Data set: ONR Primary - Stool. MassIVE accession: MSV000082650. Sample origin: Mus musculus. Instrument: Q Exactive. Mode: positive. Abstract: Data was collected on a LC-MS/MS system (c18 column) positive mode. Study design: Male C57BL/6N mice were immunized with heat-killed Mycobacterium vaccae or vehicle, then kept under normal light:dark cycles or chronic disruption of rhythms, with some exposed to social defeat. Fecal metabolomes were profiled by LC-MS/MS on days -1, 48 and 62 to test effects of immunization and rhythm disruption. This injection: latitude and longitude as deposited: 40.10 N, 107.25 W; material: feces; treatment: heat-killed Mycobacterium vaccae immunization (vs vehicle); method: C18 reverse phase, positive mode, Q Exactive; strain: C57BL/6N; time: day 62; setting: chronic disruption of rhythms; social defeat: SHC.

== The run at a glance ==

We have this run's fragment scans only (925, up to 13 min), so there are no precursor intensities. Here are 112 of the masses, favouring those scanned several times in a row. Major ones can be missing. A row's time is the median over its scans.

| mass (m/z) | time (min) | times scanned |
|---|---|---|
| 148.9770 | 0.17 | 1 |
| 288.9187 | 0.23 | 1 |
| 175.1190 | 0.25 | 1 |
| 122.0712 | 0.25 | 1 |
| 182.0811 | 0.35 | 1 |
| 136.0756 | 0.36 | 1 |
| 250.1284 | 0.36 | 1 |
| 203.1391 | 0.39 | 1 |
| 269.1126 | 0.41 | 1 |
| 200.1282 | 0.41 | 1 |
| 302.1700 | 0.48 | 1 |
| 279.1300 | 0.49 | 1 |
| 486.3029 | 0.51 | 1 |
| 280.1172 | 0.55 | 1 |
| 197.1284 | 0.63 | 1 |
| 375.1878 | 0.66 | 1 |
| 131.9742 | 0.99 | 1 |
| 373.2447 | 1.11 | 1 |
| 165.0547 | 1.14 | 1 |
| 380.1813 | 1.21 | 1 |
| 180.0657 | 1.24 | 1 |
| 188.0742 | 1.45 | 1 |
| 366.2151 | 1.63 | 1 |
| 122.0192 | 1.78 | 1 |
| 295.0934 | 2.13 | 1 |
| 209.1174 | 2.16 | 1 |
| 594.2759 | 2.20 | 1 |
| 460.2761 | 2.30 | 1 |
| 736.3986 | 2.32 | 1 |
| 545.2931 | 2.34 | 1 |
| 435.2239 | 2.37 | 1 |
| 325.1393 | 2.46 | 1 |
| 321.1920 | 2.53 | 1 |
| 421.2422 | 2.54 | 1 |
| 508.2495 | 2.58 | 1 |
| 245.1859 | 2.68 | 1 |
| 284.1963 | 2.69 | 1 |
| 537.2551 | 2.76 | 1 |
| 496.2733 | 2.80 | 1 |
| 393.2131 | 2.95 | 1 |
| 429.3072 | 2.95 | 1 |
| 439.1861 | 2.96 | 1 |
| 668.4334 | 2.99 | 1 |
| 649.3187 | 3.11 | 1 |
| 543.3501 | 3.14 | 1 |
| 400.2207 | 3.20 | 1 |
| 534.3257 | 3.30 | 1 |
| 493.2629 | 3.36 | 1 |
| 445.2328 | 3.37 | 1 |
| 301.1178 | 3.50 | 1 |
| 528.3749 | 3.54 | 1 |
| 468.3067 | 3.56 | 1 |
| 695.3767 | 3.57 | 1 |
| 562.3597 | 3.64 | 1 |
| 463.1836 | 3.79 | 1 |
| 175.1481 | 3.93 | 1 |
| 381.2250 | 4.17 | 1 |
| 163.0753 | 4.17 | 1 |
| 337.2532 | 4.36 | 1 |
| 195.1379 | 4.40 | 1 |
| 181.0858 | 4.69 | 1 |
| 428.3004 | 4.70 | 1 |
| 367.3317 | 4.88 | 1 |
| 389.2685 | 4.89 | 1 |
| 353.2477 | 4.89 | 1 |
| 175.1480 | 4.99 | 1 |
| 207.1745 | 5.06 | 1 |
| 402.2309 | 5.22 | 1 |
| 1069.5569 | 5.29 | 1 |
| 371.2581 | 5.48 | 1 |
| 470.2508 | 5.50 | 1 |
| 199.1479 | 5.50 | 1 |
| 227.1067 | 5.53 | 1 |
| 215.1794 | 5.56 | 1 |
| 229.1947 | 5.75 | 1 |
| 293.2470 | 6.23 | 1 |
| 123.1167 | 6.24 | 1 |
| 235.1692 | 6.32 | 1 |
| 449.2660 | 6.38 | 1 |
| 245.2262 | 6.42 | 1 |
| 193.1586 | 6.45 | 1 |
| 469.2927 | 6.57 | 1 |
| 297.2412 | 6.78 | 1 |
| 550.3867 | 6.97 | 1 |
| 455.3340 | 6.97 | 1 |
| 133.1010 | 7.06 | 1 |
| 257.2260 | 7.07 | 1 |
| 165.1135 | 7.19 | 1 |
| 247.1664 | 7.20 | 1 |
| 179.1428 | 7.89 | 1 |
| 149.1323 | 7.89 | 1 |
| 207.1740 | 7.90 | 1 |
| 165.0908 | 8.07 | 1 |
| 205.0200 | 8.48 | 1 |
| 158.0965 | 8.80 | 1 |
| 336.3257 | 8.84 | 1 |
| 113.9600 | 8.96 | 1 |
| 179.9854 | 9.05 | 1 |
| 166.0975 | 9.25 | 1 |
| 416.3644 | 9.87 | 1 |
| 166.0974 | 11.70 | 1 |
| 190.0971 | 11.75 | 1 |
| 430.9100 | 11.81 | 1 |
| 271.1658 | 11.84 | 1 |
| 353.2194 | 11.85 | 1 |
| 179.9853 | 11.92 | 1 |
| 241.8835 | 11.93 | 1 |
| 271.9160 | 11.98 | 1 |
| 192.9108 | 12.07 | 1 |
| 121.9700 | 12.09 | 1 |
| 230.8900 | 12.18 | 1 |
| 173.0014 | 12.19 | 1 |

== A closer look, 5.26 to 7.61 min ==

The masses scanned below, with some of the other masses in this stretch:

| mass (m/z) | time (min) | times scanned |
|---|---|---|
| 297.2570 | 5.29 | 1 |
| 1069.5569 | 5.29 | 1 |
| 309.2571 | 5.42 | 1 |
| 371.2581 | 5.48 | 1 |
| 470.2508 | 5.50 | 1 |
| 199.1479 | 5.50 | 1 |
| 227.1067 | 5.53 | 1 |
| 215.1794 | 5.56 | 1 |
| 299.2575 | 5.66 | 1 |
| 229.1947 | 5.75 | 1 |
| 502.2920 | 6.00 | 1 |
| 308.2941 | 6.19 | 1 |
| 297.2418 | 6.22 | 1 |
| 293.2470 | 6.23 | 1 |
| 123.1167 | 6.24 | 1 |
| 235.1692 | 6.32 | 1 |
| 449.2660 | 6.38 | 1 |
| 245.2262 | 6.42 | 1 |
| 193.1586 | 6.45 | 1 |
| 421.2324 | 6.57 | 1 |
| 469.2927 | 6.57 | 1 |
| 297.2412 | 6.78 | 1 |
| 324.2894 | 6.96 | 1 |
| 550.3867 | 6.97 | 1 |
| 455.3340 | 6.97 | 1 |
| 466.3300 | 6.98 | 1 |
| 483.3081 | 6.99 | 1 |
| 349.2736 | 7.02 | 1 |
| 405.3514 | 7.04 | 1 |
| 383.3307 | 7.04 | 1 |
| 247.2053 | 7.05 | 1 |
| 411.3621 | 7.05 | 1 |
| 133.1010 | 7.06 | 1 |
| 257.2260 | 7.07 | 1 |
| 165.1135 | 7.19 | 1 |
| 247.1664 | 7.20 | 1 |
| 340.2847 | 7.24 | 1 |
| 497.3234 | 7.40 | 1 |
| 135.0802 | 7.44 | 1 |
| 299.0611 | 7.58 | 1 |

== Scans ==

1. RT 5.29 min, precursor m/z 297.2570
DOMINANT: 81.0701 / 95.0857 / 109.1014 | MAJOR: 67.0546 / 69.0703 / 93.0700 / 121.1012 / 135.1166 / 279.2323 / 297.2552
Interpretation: Tentative formulas, best first: C22H33+, score 0.70. If C22H33+: peaks explained: 135.1166 C10H15+, 121.1012 C9H13+, 109.1014 C8H13+, 95.0857 C7H11+, 93.0700 C7H9+, 81.0701 C6H9+, 69.0703 C5H9+, 67.0546 C5H7+. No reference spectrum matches.

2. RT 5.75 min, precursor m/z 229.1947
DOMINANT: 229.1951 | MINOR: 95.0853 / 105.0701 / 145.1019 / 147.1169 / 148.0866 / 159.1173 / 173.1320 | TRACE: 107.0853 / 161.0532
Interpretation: Ion formula probably C17H25+.
Annotated peaks: 95.0853: C7H11+; 105.0701: C8H9+; 107.0853: C8H11+; 145.1019: C11H13+ loss of C6H12; 147.1169: C11H15+ loss of C6H10; 159.1173: C12H15+ loss of C5H10; 173.1320: C13H17+ loss of C4H8; 229.1951: C17H25+ (precursor)

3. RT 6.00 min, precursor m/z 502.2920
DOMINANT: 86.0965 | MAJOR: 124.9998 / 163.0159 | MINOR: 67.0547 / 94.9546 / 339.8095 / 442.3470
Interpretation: Ion C25H45NO7P+, likely [M+H]+ of C25H44NO7P; structure open. Class: Glycerophospholipids.
Possible structures for C25H44NO7P [M+H]+ (probability): 0.08 C[N+](C)(C)CCOP(=O)([O-])OCC(O)COC(=O)CCCCCCCCCCc1ccccc1 (in silico); 0.92 other
Annotated peaks: 67.0547: C5H7+; 86.0965: C5H12N+; 124.9998: C2H6O4P+; 163.0159: C5H8O4P+

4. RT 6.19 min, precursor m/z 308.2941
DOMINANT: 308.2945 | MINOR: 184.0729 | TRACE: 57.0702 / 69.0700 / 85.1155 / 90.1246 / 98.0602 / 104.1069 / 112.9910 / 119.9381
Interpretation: Small ions: 104.1069 C5H14NO+, 98.0602 C5H8NO+, 69.0700 C5H9+, 57.0702 C4H9+. Often a marker: 104.1069 (choline); isomers are possible. No confident formula. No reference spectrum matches.

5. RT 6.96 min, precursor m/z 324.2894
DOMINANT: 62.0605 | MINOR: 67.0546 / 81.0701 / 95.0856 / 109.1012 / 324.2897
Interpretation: [M+H]+ of NAE 18:2, C20H37NO2.
Annotated peaks: 62.0605: C2H8NO+; 67.0546: C5H7+; 81.0701: C6H9+; 95.0856: C7H11+; 109.1012: C8H13+; 324.2897: C20H38NO2+ (precursor)

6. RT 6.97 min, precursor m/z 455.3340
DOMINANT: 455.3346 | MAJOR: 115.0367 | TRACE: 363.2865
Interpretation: Ion C24H48NaO6+, likely [M+Na]+ of C24H48O6; structure open. Class: Fatty Acyls.
Annotated peaks: 115.0367: C3H8NaO3+; 363.2865: C21H40NaO3+ loss of C3H8O3; 455.3346: C24H48NaO6+ (precursor)

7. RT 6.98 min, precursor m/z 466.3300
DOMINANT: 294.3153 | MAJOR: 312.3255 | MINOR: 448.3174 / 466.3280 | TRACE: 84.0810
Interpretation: Ion C23H49NO6P+, likely [M+H]+ of C23H48NO6P; structure open. Class: Glycerophospholipids.
Annotated peaks: 84.0810: C5H10N+; 294.3153: C20H40N+; 312.3255: C20H42NO+; 448.3174: C23H47NO5P+ loss of H2O; 466.3280: C23H49NO6P+ (precursor)

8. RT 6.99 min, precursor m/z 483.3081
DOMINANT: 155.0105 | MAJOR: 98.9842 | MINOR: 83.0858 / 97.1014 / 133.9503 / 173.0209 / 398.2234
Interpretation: A weak lead: LPG O-17:1, C23H47O8P, [M+H]+.
Annotated peaks: 83.0858: C6H11+; 97.1014: C7H13+; 98.9842: H4O4P+; 155.0105: C3H8O5P+; 173.0209: C3H10O6P+

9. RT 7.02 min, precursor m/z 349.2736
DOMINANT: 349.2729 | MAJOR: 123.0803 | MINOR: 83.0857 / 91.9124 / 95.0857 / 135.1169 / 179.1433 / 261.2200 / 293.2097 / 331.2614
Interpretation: The ion is C22H37O3+.
Possible structures for C22H36O3 [M+H]+ (probability): 0.06 16b,19-Kauranediol 19-acetate, CC(=O)OCC1(C)CCCC2(C)C1CCC13CC(CCC12)C(C)(O)C3; 0.05 CC(=O)OCCC(C)CCC1(C)C(C)CCC2(C)C(C=O)=CCCC21; 0.05 6-Acetyllarixol, C=CC(C)(O)CCC1C(=C)CC(OC(C)=O)C2C(C)(C)CCCC12C; 0.03 C=C(C)CC=CC1OC(C)(CC(=C)C(C)CC=CC(O)CO)CC1C (in silico); 0.81 other
Annotated peaks: 83.0857: C6H11+; 95.0857: C7H11+; 123.0803: C8H11O+; 135.1169: C10H15+; 179.1433: C12H19O+; 349.2729: C22H37O3+ (precursor)

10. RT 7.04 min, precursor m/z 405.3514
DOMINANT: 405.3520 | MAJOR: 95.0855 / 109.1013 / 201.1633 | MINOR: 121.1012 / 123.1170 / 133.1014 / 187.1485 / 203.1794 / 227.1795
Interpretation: The ion is C30H45+.
Annotated peaks: 95.0855: C7H11+; 109.1013: C8H13+; 121.1012: C9H13+; 123.1170: C9H15+; 133.1014: C10H13+; 187.1485: C14H19+; 201.1633: C15H21+; 203.1794: C15H23+; 227.1795: C17H23+; 405.3520: C30H45+ (precursor)

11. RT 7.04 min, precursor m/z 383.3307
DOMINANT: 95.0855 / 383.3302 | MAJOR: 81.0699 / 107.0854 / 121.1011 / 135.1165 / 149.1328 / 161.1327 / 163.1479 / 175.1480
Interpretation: The ion is C27H43O+. Class: Steroids and steroid derivatives.
Annotated peaks: 81.0699: C6H9+; 95.0855: C7H11+; 107.0854: C8H11+; 121.1011: C9H13+; 135.1165: C10H15+; 149.1328: C11H17+; 161.1327: C12H17+; 163.1479: C12H19+; 175.1480: C13H19+; 383.3302: C27H43O+ (precursor)

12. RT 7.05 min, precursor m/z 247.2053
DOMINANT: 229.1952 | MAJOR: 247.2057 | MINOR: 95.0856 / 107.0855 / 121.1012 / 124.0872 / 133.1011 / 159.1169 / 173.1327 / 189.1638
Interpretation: The ion is C17H27O+.
Possible structures for C17H26O [M+H]+ (probability): 0.13 CC(=O)CC1(C)C2CC3(CC=C2C)C(C)CCC13; 0.03 CCC=CCC=CCC=CCC=CCCC(C)=O (in silico); 0.84 other
Annotated peaks: 95.0856: C7H11+; 107.0855: C8H11+; 121.1012: C9H13+; 133.1011: C10H13+; 159.1169: C12H15+ loss of C5H12O; 173.1327: C13H17+ loss of C4H10O; 189.1638: C14H21+ loss of C3H6O; 229.1952: C17H25+ loss of H2O; 247.2057: C17H27O+ (precursor)

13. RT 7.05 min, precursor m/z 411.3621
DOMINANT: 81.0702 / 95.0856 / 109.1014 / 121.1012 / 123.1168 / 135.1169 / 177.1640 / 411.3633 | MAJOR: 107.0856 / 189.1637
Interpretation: The ion is C29H47O+. Class: Prenol lipids.
Annotated peaks: 81.0702: C6H9+; 95.0856: C7H11+; 107.0856: C8H11+; 109.1014: C8H13+; 121.1012: C9H13+; 123.1168: C9H15+; 135.1169: C10H15+; 177.1640: C13H21+; 189.1637: C14H21+; 411.3633: C29H47O+ (precursor)

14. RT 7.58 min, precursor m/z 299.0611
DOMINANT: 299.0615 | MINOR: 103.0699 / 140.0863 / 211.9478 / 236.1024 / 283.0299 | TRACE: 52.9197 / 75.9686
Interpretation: Ion formula probably C12H16N2O3PS+.

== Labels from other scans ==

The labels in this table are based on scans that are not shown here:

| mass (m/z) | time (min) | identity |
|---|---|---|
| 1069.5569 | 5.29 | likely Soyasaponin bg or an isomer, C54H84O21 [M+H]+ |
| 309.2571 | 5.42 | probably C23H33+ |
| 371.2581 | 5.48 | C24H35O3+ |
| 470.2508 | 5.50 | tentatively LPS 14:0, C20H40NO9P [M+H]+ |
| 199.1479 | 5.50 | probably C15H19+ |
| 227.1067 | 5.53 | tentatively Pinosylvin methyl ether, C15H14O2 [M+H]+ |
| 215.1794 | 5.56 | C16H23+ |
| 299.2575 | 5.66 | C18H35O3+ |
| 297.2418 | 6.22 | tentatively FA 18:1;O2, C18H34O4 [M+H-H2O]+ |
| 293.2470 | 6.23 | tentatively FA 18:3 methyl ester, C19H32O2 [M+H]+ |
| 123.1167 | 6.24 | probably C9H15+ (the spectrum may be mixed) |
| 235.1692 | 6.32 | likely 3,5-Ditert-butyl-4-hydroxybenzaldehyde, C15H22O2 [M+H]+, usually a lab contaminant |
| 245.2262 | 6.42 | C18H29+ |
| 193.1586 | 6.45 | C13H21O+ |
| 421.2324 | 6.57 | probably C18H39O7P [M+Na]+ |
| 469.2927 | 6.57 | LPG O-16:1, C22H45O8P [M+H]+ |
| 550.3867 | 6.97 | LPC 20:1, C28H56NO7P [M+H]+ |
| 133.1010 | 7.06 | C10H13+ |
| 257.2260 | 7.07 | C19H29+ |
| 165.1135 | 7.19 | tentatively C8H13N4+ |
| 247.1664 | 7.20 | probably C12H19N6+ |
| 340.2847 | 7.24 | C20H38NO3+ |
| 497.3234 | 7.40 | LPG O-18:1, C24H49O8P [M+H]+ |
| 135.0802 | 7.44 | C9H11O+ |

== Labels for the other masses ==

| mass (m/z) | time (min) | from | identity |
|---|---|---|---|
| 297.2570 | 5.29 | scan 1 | unlabelled |
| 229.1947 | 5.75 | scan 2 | tentatively C17H25+ |
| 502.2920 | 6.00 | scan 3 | probably C25H44NO7P [M+H]+ |
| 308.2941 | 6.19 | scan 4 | unlabelled |
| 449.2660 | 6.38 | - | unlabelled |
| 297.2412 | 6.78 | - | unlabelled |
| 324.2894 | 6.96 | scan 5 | NAE 18:2, C20H37NO2 [M+H]+ |
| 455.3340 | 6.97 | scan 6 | probably C24H48O6 [M+Na]+ |
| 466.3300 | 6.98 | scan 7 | probably C23H48NO6P [M+H]+ |
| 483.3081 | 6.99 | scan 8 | tentatively LPG O-17:1, C23H47O8P [M+H]+ |
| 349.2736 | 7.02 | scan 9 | C22H37O3+ |
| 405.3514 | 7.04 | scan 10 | C30H45+ |
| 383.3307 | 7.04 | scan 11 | C27H43O+ |
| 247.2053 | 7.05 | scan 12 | C17H27O+ |
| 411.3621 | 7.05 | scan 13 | C29H47O+ |
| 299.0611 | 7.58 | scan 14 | tentatively C12H16N2O3PS+ |